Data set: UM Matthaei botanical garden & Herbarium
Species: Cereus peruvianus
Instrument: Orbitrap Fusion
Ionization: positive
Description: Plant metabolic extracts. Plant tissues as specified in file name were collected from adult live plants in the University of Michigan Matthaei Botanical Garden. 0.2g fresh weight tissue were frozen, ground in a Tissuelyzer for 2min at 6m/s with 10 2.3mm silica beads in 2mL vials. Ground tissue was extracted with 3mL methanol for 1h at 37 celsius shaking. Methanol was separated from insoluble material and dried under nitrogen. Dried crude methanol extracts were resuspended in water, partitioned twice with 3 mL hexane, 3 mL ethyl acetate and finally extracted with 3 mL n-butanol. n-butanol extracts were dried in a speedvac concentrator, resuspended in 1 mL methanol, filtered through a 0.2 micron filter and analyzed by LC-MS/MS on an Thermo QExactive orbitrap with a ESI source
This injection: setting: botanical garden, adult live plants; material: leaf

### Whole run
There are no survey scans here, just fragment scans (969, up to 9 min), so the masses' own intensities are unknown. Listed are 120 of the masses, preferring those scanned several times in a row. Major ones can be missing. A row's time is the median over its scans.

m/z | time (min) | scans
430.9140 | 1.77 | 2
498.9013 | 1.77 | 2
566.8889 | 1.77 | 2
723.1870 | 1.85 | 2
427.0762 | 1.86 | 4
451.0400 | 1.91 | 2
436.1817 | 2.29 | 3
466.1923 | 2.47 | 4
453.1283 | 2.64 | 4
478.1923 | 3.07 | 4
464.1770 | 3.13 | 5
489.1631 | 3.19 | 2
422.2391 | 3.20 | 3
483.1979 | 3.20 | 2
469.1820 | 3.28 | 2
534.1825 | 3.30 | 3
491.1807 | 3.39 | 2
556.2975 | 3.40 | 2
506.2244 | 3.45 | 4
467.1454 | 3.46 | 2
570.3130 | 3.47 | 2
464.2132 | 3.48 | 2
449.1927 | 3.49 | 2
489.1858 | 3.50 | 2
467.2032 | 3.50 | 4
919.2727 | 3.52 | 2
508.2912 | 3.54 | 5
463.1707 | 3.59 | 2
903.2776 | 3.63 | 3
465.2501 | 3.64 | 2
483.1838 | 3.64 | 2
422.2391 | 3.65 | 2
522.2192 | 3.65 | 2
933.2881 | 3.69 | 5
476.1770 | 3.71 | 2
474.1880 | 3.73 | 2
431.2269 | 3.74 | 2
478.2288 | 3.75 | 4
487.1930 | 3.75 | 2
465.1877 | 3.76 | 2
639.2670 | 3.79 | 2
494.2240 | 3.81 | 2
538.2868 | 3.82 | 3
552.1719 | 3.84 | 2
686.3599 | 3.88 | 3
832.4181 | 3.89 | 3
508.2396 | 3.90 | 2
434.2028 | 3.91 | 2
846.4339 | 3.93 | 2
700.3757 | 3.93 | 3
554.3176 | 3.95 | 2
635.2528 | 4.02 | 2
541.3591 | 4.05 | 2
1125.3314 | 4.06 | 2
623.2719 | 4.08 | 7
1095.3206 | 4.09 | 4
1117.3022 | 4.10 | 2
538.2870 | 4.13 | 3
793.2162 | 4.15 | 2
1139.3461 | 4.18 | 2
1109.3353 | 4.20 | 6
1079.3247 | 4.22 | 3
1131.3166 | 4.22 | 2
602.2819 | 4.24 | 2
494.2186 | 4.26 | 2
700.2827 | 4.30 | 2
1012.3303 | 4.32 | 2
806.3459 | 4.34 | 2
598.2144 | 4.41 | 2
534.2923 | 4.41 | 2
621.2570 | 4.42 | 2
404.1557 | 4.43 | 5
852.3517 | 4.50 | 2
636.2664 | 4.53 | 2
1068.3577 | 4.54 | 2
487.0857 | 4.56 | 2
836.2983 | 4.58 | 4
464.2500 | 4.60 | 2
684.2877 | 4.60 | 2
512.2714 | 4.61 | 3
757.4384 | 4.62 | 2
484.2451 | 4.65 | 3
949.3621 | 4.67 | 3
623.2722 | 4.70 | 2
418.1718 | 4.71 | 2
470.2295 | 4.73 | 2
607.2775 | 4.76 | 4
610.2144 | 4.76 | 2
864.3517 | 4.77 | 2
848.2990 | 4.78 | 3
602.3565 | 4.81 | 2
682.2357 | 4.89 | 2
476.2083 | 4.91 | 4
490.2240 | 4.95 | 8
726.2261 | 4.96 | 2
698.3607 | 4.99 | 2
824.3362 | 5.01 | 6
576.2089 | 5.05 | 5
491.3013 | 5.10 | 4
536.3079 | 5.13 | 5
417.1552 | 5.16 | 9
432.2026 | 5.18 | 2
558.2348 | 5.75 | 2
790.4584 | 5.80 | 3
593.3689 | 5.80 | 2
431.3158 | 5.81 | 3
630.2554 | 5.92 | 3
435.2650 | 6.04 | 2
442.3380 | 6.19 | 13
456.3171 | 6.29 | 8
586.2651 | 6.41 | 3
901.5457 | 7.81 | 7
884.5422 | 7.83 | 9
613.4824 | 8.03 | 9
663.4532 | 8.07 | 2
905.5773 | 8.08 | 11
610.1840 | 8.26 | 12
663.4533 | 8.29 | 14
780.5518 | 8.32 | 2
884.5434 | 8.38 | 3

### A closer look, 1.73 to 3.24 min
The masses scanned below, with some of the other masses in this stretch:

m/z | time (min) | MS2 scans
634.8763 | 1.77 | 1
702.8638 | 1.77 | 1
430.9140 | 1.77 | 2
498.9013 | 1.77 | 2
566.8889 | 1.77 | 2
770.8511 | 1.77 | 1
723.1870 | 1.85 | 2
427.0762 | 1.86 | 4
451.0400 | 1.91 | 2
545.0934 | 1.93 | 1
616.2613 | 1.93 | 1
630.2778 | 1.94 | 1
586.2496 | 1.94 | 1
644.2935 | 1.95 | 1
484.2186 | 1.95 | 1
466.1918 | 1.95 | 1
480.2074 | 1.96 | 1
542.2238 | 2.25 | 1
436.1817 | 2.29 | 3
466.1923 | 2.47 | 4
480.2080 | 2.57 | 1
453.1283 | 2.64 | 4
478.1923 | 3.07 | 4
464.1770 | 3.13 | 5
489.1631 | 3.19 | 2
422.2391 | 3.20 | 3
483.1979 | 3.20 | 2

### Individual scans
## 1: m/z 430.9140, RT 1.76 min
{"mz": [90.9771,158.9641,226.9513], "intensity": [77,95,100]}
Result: Reads as salt cluster ion.

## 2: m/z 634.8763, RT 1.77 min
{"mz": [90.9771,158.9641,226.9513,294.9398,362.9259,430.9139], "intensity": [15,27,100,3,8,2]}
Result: Reads as salt cluster ion.

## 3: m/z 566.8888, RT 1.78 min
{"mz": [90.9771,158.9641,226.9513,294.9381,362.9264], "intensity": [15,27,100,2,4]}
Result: Reads as salt cluster ion.

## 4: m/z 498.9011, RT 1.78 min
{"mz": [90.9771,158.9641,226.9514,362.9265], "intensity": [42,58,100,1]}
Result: Reads as salt cluster ion.

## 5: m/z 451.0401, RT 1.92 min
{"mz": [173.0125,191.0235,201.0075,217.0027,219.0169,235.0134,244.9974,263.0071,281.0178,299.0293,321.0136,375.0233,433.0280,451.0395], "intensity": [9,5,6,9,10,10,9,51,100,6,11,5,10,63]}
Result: Reads as metal adduct ion.

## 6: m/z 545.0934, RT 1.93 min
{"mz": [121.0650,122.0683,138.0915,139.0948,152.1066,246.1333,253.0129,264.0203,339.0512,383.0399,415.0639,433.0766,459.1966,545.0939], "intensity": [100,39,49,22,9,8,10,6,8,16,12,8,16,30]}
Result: Losses from the precursor: C6H10O5 to 383.0399. Fragments with one fitting formula: 138.0915 C8H12NO+, 121.0650 C8H9O+.

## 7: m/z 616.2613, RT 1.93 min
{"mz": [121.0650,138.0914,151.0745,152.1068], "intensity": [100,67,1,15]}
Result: Tentative composition C28H42NO14+. This scan alone may not settle the call.
Assigned peaks:
  121.0650 C8H9O+
  152.1068 C9H14NO+

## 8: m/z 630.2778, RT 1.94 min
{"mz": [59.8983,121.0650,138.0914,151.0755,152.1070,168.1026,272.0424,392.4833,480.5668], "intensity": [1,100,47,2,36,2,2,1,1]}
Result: Fragments with one fitting formula: 121.0650 C8H9O+. Formula candidates: C29H44NO14+, score 0.19.

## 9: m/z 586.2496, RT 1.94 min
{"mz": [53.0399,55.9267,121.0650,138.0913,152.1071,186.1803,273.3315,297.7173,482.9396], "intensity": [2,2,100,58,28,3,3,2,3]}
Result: Tentative composition C27H40NO13+.
Assigned peaks:
  121.0650 C8H9O+
  138.0913 C8H12NO+
  152.1071 C9H14NO+

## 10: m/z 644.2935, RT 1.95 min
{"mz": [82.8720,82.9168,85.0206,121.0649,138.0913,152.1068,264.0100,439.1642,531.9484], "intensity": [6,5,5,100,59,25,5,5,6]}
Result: The ion is C30H46NO14+. This scan alone may not settle the call.
Assigned peaks:
  121.0649 C8H9O+
  152.1068 C9H14NO+

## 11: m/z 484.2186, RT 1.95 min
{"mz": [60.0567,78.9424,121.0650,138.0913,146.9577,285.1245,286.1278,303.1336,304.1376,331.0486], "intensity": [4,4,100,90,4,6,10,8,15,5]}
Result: Fragments with one fitting formula: 121.0650 C8H9O+. Formula candidates: C24H38NO5S2+, score 0.26.

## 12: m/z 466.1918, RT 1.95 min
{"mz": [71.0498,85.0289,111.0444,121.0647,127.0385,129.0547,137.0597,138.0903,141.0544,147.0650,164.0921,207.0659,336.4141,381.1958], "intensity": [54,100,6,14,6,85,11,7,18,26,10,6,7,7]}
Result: C19H32NO12+; most likely C19H28O12 as [M+NH4]+. No structure assigned.
Ranked candidates for C19H28O12 [M+NH4]+:
  COc1cc(O)ccc1OC1OC(COC2OC(C)C(O)C(O)C2O)C(O)C(O)C1O: 7%
  COc1cc(OC2OC(COC3OC(C)C(O)C(O)C3O)C(O)C(O)C2O)ccc1O: 4%
  other: 89%
Assigned peaks:
  71.0498 C4H7O+
  85.0289 C4H5O2+
  111.0444 C6H7O2+
  121.0647 C8H9O+
  127.0385 C6H7O3+
  129.0547 C6H9O3+
  137.0597 C8H9O2+
  141.0544 C7H9O3+
  147.0650 C6H11O4+
  164.0921 C6H14NO4+
  207.0659 C11H11O4+

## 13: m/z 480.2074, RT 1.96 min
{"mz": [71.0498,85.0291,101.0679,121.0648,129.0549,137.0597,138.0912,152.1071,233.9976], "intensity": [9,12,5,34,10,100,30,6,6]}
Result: The ion is C20H34NO12+.
Assigned peaks:
  71.0498 C4H7O+
  85.0291 C4H5O2+
  121.0648 C8H9O+
  129.0549 C6H9O3+
  137.0597 C8H9O2+
  152.1071 C9H14NO+

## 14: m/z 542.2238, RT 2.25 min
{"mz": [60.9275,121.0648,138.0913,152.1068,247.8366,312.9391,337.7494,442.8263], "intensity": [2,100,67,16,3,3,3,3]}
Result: Tentative composition C25H36NO12+.
Assigned peaks:
  121.0648 C8H9O+
  152.1068 C9H14NO+

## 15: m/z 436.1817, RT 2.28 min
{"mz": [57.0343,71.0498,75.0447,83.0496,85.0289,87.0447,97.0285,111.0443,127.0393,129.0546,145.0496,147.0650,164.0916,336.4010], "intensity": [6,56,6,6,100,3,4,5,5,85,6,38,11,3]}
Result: Tentatively CC1OC(OCC2OC(Oc3ccc(O)cc3)C(O)C(O)C2O)C(O)C(O)C1O or a related isomer (C18H26O11, [M+NH4]+).
Ranked candidates for C18H26O11 [M+NH4]+:
  CC1OC(OCC2OC(Oc3ccc(O)cc3)C(O)C(O)C2O)C(O)C(O)C1O: 21%
  other: 79%
Assigned peaks:
  57.0343 C3H5O+
  71.0498 C4H7O+
  75.0447 C3H7O2+
  83.0496 C5H7O+
  85.0289 C4H5O2+
  97.0285 C5H5O2+
  111.0443 C6H7O2+
  127.0393 C6H7O3+
  129.0546 C6H9O3+
  145.0496 C6H9O4+
  147.0650 C6H11O4+
  164.0916 C6H14NO4+

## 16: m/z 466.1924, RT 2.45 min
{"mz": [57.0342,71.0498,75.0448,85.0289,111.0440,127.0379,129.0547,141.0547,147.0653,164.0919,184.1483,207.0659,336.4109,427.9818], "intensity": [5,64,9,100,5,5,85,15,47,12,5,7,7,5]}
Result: Level 3: related to the [M+NH4]+ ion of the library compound, COC(=O)c1ccccc1OC1OC(CO)C(O)C(O)C1OC1OC(C)C(O)C(O)C1O, with -C (-12.0000 Da). (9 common, 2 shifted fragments) So [M+NH4]+ of C19H28O12. The link is tentative.
Assigned peaks:
  57.0342 C3H5O+
  71.0498 C4H7O+
  75.0448 C3H7O2+
  85.0289 C4H5O2+
  111.0440 C6H7O2+
  129.0547 C6H9O3+
  141.0547 C7H9O3+
  147.0653 C6H11O4+
  164.0919 C6H14NO4+

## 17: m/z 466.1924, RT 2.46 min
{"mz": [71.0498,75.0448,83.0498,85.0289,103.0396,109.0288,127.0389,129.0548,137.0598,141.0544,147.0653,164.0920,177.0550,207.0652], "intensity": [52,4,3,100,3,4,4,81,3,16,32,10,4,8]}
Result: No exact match. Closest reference: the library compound, COC(=O)c1ccccc1OC1OC(CO)C(O)C(O)C1OC1OC(C)C(O)C(O)C1O ([M+NH4]+ 478.1919), shifted by -12.0000 (-C). 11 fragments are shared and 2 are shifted. Formula C19H28O12, [M+NH4]+. The scaffold is a hypothesis.
Assigned peaks:
  71.0498 C4H7O+
  75.0448 C3H7O2+
  83.0498 C5H7O+
  85.0289 C4H5O2+
  103.0396 C4H7O3+
  109.0288 C6H5O2+
  127.0389 C6H7O3+
  129.0548 C6H9O3+
  141.0544 C7H9O3+
  147.0653 C6H11O4+
  164.0920 C6H14NO4+

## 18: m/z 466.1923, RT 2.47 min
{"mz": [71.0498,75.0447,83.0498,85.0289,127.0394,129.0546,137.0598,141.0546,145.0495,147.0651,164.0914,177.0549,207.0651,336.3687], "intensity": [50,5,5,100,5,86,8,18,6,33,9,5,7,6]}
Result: C19H32NO12+; most likely C19H28O12 as [M+NH4]+. No structure assigned. Class: Organooxygen compounds.
Assigned peaks:
  71.0498 C4H7O+
  75.0447 C3H7O2+
  83.0498 C5H7O+
  85.0289 C4H5O2+
  127.0394 C6H7O3+
  129.0546 C6H9O3+
  137.0598 C8H9O2+
  141.0546 C7H9O3+
  145.0495 C6H9O4+
  147.0651 C6H11O4+
  164.0914 C6H14NO4+
  177.0549 C10H9O3+
  207.0651 C11H11O4+

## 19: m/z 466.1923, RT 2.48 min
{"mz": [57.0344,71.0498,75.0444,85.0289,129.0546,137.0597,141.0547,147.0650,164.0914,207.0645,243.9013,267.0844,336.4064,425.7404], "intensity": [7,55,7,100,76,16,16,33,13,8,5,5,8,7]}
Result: Level 3: related to the [M+NH4]+ ion of Hexopyranoside, 3,4-dimethoxyphenyl 6-O-(6-deoxy-alpha-L-mannopyranosyl)-, COc1ccc(OC2OC(COC3OC(C)C(O)C(O)C3O)C(O)C(O)C2O)cc1OC, with -CH2 (-14.0157 Da). 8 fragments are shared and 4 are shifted. So [M+NH4]+ of C19H28O12. The link is tentative.
Assigned peaks:
  57.0344 C3H5O+
  71.0498 C4H7O+
  75.0444 C3H7O2+
  85.0289 C4H5O2+
  129.0546 C6H9O3+
  137.0597 C8H9O2+
  141.0547 C7H9O3+
  147.0650 C6H11O4+
  164.0914 C6H14NO4+
  207.0645 C11H11O4+

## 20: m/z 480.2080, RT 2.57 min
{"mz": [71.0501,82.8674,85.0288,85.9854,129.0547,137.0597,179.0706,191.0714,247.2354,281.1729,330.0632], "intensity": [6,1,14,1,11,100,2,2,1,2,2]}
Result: C20H34NO12+; most likely C20H30O12 as [M+NH4]+. No structure assigned.
Assigned peaks:
  71.0501 C4H7O+
  85.0288 C4H5O2+
  129.0547 C6H9O3+
  137.0597 C8H9O2+

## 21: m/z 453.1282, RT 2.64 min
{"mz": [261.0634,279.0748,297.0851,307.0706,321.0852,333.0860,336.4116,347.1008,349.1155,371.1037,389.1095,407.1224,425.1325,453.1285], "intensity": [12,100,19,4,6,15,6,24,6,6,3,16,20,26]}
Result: Losses from the precursor: CO to 425.1325, CH2O2 to 407.1224. Formula candidates: C15H25N4O10S+, score 0.11.

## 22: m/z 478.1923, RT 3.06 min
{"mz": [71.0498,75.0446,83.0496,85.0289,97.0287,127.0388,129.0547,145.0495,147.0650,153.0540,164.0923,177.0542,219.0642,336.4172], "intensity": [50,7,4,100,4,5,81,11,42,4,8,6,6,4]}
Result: [M+NH4]+ of C20H28O12; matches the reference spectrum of C(=O)(OC)c1ccccc1OC1OC(CO)C(O)C(O)C1OC1OC(C)C(O)C(O)C1O. Isomers are not excluded.
Assigned peaks:
  71.0498 C4H7O+
  75.0446 C3H7O2+
  83.0496 C5H7O+
  85.0289 C4H5O2+
  97.0287 C5H5O2+
  127.0388 C6H7O3+
  129.0547 C6H9O3+
  145.0495 C6H9O4+
  147.0650 C6H11O4+
  153.0540 C8H9O3+
  164.0923 C6H14NO4+

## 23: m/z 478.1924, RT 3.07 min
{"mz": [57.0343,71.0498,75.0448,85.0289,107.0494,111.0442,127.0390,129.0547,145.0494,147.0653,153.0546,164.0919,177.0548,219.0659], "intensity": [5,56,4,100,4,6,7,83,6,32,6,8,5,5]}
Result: Level 2: C20H28O12 | [M+NH4]+ | COC(=O)c1ccccc1OC1OC(CO)C(O)C(O)C1OC1OC(C)C(O)C(O)C1O Isomers are not excluded.
Assigned peaks:
  57.0343 C3H5O+
  71.0498 C4H7O+
  75.0448 C3H7O2+
  85.0289 C4H5O2+
  111.0442 C6H7O2+
  127.0390 C6H7O3+
  129.0547 C6H9O3+
  145.0494 C6H9O4+
  147.0653 C6H11O4+
  153.0546 C8H9O3+
  164.0919 C6H14NO4+

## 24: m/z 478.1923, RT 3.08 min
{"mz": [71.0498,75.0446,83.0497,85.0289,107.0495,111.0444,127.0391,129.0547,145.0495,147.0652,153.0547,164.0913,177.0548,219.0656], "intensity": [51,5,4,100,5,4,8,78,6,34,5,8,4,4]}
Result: [M+NH4]+ of C20H28O12; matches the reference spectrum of COC(=O)c1ccccc1OC1OC(CO)C(O)C(O)C1OC1OC(C)C(O)C(O)C1O. No standard was run, so an isomer is possible.
Assigned peaks:
  71.0498 C4H7O+
  75.0446 C3H7O2+
  83.0497 C5H7O+
  85.0289 C4H5O2+
  111.0444 C6H7O2+
  127.0391 C6H7O3+
  129.0547 C6H9O3+
  145.0495 C6H9O4+
  147.0652 C6H11O4+
  153.0547 C8H9O3+
  164.0913 C6H14NO4+

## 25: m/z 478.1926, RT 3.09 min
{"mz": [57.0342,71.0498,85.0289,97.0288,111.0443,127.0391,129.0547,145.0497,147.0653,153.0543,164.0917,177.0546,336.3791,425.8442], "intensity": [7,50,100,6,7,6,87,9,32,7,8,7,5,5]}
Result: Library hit: COC(=O)c1ccccc1OC1OC(CO)C(O)C(O)C1OC1OC(C)C(O)C(O)C1O; C20H28O12; [M+NH4]+. Regioisomers cannot be ruled out by MS2.
Assigned peaks:
  57.0342 C3H5O+
  71.0498 C4H7O+
  85.0289 C4H5O2+
  97.0288 C5H5O2+
  111.0443 C6H7O2+
  127.0391 C6H7O3+
  129.0547 C6H9O3+
  145.0497 C6H9O4+
  147.0653 C6H11O4+
  153.0543 C8H9O3+
  164.0917 C6H14NO4+

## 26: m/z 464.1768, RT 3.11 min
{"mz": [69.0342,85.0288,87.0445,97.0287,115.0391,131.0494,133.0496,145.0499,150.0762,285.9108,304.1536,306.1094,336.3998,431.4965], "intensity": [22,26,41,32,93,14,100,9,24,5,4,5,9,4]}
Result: The ion is C19H30NO12+.
Assigned peaks:
  69.0342 C4H5O+
  85.0288 C4H5O2+
  87.0445 C4H7O2+
  97.0287 C5H5O2+
  115.0391 C5H7O3+
  131.0494 C9H7O+
  133.0496 C5H9O4+
  145.0499 C6H9O4+
  150.0762 C5H12NO4+
  304.1536 C17H22NO4+

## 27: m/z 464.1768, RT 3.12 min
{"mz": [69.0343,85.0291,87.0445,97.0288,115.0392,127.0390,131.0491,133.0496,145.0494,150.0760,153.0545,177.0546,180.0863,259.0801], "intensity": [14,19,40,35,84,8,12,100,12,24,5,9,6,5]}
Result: The ion is C19H30NO12+.
Assigned peaks:
  69.0343 C4H5O+
  85.0291 C4H5O2+
  87.0445 C4H7O2+
  97.0288 C5H5O2+
  115.0392 C5H7O3+
  127.0390 C6H7O3+
  131.0491 C9H7O+
  133.0496 C5H9O4+
  145.0494 C6H9O4+
  150.0760 C5H12NO4+
  153.0545 C8H9O3+
  177.0546 C10H9O3+
  180.0863 C6H14NO5+
  259.0801 C11H15O7+

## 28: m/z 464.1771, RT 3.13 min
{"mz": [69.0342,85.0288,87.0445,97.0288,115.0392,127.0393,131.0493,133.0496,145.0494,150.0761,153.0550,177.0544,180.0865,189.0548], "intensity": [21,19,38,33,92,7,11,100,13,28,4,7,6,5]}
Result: The ion is C19H30NO12+. This scan alone may not settle the call.
Assigned peaks:
  69.0342 C4H5O+
  85.0288 C4H5O2+
  87.0445 C4H7O2+
  97.0288 C5H5O2+
  115.0392 C5H7O3+
  127.0393 C6H7O3+
  131.0493 C9H7O+
  133.0496 C5H9O4+
  145.0494 C6H9O4+
  150.0761 C5H12NO4+
  153.0550 C8H9O3+
  177.0544 C10H9O3+
  180.0865 C6H14NO5+
  189.0548 C11H9O3+

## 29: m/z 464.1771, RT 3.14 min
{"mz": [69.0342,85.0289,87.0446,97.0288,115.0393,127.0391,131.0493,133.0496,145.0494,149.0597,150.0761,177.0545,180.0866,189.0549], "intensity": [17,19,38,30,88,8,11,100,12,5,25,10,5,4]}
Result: The ion is C19H30NO12+. Class: Organooxygen compounds.
Assigned peaks:
  69.0342 C4H5O+
  85.0289 C4H5O2+
  87.0446 C4H7O2+
  97.0288 C5H5O2+
  115.0393 C5H7O3+
  127.0391 C6H7O3+
  131.0493 C9H7O+
  133.0496 C5H9O4+
  145.0494 C6H9O4+
  149.0597 C9H9O2+
  150.0761 C5H12NO4+
  177.0545 C10H9O3+
  180.0866 C6H14NO5+
  189.0549 C11H9O3+

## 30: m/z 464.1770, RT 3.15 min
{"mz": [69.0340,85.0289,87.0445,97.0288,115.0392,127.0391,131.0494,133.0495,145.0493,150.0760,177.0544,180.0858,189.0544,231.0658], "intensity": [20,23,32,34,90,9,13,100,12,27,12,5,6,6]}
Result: The ion is C19H30NO12+.
Assigned peaks:
  69.0340 C4H5O+
  85.0289 C4H5O2+
  87.0445 C4H7O2+
  97.0288 C5H5O2+
  115.0392 C5H7O3+
  127.0391 C6H7O3+
  131.0494 C9H7O+
  133.0495 C5H9O4+
  145.0493 C6H9O4+
  150.0760 C5H12NO4+
  177.0544 C10H9O3+
  189.0544 C11H9O3+
  231.0658 C13H11O4+

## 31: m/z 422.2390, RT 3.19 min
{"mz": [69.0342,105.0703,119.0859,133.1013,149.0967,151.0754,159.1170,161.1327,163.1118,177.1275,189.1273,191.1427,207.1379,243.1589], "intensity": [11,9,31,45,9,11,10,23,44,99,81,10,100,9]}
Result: The ion is C19H36NO9+.
Assigned peaks:
  69.0342 C4H5O+
  105.0703 C8H9+
  119.0859 C9H11+
  133.1013 C10H13+
  149.0967 C10H13O+
  151.0754 C9H11O2+
  159.1170 C12H15+
  161.1327 C12H17+
  163.1118 C11H15O+
  177.1275 C12H17O+
  189.1273 C13H17O+
  191.1427 C13H19O+
  207.1379 C13H19O2+
  243.1589 C13H23O4+

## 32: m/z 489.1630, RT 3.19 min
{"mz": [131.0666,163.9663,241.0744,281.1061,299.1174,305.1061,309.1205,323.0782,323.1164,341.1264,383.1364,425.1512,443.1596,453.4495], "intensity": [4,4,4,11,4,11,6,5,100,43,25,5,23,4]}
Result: Losses from the precursor: CH2O2 to 443.1596. Formula candidates: C21H30ClN2O9+, score 0.08.

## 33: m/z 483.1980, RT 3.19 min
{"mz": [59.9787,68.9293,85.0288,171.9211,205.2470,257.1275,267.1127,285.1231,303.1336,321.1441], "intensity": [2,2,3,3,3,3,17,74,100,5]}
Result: C22H31N2O10+; most likely C22H30N2O10 as [M+H]+. No structure assigned.
Assigned peaks:
  285.1231 C16H17N2O3+
  303.1336 C16H19N2O4+
  321.1441 C16H21N2O5+

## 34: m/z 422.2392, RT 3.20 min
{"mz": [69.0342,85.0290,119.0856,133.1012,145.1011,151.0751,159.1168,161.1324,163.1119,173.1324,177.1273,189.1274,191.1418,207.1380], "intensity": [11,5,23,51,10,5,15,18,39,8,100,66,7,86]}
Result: The ion is C19H36NO9+.
Assigned peaks:
  69.0342 C4H5O+
  85.0290 C4H5O2+
  119.0856 C9H11+
  133.1012 C10H13+
  145.1011 C11H13+
  151.0751 C9H11O2+
  159.1168 C12H15+
  161.1324 C12H17+
  163.1119 C11H15O+
  173.1324 C13H17+
  177.1273 C12H17O+
  189.1274 C13H17O+
  207.1380 C13H19O2+

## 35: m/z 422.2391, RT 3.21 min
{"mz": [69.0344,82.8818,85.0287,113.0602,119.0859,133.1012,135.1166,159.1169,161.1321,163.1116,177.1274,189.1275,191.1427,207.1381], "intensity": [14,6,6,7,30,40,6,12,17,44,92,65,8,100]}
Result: The ion is C19H36NO9+.
Assigned peaks:
  69.0344 C4H5O+
  85.0287 C4H5O2+
  113.0602 C6H9O2+
  119.0859 C9H11+
  133.1012 C10H13+
  135.1166 C10H15+
  159.1169 C12H15+
  161.1321 C12H17+
  163.1116 C11H15O+
  177.1274 C12H17O+
  189.1275 C13H17O+
  191.1427 C13H19O+
  207.1381 C13H19O2+

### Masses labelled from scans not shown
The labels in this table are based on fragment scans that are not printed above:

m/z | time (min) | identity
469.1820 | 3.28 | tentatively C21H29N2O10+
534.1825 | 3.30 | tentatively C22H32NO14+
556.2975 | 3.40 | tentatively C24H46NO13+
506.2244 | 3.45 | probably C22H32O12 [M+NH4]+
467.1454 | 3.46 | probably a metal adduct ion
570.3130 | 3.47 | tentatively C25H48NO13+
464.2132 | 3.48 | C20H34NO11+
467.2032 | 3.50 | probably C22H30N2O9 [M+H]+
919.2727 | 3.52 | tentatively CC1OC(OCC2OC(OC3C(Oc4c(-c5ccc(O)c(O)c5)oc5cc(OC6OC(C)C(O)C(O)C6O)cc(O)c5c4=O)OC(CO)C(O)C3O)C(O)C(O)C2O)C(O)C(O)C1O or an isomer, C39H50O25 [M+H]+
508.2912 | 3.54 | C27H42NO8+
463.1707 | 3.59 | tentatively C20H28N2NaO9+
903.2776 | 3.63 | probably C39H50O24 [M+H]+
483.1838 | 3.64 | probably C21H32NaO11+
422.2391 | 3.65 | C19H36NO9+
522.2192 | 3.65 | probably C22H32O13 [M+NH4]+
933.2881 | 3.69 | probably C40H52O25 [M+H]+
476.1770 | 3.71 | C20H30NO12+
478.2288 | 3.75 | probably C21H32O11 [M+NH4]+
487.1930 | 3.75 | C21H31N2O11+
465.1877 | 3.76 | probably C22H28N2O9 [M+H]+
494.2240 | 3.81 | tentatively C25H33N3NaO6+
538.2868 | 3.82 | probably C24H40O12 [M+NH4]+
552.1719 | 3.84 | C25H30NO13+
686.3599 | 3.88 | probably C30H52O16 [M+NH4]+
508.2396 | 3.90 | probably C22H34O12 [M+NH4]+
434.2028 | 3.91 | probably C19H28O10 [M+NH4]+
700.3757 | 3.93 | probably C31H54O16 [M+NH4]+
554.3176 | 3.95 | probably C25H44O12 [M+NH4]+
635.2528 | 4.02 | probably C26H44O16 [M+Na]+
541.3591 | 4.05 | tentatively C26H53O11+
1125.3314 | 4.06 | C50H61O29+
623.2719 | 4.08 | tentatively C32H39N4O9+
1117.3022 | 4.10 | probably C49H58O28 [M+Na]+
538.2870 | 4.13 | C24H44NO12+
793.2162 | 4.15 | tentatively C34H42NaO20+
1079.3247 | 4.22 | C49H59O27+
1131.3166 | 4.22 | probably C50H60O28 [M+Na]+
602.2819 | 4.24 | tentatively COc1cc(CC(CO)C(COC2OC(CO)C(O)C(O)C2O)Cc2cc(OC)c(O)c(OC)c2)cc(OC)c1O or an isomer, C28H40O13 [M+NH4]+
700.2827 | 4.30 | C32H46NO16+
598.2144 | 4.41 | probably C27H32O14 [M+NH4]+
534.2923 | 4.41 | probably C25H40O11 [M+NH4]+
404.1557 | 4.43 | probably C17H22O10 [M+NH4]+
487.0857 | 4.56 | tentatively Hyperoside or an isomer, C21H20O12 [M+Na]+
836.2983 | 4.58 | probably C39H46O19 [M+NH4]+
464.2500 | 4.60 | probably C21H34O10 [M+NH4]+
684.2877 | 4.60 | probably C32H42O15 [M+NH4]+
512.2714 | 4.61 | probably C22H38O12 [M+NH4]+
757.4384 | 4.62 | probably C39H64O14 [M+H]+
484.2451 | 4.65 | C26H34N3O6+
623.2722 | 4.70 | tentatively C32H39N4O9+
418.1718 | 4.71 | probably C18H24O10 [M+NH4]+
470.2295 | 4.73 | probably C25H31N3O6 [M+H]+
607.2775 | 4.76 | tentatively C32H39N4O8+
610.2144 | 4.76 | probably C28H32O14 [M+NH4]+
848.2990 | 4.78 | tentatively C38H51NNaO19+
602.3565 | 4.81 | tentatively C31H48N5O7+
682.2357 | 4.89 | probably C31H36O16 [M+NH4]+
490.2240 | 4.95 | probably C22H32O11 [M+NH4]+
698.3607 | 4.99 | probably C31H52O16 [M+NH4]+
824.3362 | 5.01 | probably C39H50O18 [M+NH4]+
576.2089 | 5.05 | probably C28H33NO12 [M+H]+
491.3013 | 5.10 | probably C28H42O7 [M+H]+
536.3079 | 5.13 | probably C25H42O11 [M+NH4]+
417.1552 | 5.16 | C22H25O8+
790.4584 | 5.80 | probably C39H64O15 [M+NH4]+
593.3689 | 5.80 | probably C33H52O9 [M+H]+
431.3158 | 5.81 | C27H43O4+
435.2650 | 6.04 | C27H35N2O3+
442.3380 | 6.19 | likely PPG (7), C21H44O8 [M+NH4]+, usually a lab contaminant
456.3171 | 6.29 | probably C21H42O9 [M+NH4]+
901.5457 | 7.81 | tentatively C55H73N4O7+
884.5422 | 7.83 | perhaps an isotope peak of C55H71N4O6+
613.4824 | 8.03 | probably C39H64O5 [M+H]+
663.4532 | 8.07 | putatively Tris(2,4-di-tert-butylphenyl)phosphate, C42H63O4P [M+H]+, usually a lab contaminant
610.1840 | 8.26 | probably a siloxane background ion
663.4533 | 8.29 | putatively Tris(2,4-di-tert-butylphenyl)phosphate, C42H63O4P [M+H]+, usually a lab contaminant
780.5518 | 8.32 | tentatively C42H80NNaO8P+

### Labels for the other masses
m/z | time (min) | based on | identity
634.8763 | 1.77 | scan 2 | probably a salt cluster ion
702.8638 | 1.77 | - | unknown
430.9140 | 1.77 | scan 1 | probably a salt cluster ion
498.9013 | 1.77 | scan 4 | probably a salt cluster ion
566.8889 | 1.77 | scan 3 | probably a salt cluster ion
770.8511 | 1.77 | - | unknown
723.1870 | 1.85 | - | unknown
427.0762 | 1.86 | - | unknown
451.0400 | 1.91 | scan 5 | probably a metal adduct ion
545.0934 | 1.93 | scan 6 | unknown
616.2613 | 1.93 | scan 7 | tentatively C28H42NO14+
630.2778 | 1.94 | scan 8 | unknown
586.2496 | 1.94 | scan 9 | tentatively C27H40NO13+
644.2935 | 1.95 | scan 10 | probably C30H46NO14+
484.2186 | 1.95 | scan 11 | unknown
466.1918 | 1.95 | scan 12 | probably C19H28O12 [M+NH4]+
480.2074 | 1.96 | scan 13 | C20H34NO12+
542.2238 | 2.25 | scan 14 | tentatively C25H36NO12+
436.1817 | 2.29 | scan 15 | tentatively CC1OC(OCC2OC(Oc3ccc(O)cc3)C(O)C(O)C2O)C(O)C(O)C1O or an isomer, C18H26O11 [M+NH4]+
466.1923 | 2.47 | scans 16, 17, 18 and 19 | probably C19H28O12 [M+NH4]+
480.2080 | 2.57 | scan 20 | probably C20H30O12 [M+NH4]+
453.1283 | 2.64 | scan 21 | unknown
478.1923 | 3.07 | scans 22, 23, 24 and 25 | putatively COC(=O)c1ccccc1OC1OC(CO)C(O)C(O)C1OC1OC(C)C(O)C(O)C1O or an isomer, C20H28O12 [M+NH4]+
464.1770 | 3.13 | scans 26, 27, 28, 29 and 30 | C19H30NO12+
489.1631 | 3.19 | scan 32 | unknown
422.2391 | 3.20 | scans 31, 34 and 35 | C19H36NO9+
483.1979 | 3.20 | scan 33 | probably C22H30N2O10 [M+H]+
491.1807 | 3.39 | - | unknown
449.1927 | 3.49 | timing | probably [M+H-H2O]+ of the molecule that gives 467.2032 (C22H30N2O9)
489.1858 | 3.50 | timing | probably [M+Na]+ of the molecule that gives 467.2032 (C22H30N2O9)
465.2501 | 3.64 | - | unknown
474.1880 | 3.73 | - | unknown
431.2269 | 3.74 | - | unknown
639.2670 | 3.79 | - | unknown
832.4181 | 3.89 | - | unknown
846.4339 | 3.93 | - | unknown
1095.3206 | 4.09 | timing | probably [M+H]+ of the molecule that gives 1117.3022 (C49H58O28)
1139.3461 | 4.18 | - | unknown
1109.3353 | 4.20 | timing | probably [M+H]+ of the molecule that gives 1131.3166 (C50H60O28)
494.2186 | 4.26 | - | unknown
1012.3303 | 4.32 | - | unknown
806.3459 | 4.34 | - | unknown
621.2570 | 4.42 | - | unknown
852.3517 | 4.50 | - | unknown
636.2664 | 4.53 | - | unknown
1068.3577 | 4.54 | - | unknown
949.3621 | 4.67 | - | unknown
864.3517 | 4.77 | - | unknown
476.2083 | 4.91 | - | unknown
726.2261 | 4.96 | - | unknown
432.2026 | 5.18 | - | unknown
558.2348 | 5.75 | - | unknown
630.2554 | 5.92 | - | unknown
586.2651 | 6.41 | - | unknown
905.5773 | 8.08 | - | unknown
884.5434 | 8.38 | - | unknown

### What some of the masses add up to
- At 3.50 min, 3 masses probably come from one molecule, C22H30N2O9: 467.2032 [M+H]+, 489.1858 [M+Na]+ and 449.1927 [M+H-H2O]+.
- At 4.10 min, 2 masses probably come from one molecule, C49H58O28: 1117.3022 [M+Na]+ and 1095.3206 [M+H]+.
- At 4.22 min, 2 masses probably come from one molecule, C50H60O28: 1131.3166 [M+Na]+ and 1109.3353 [M+H]+.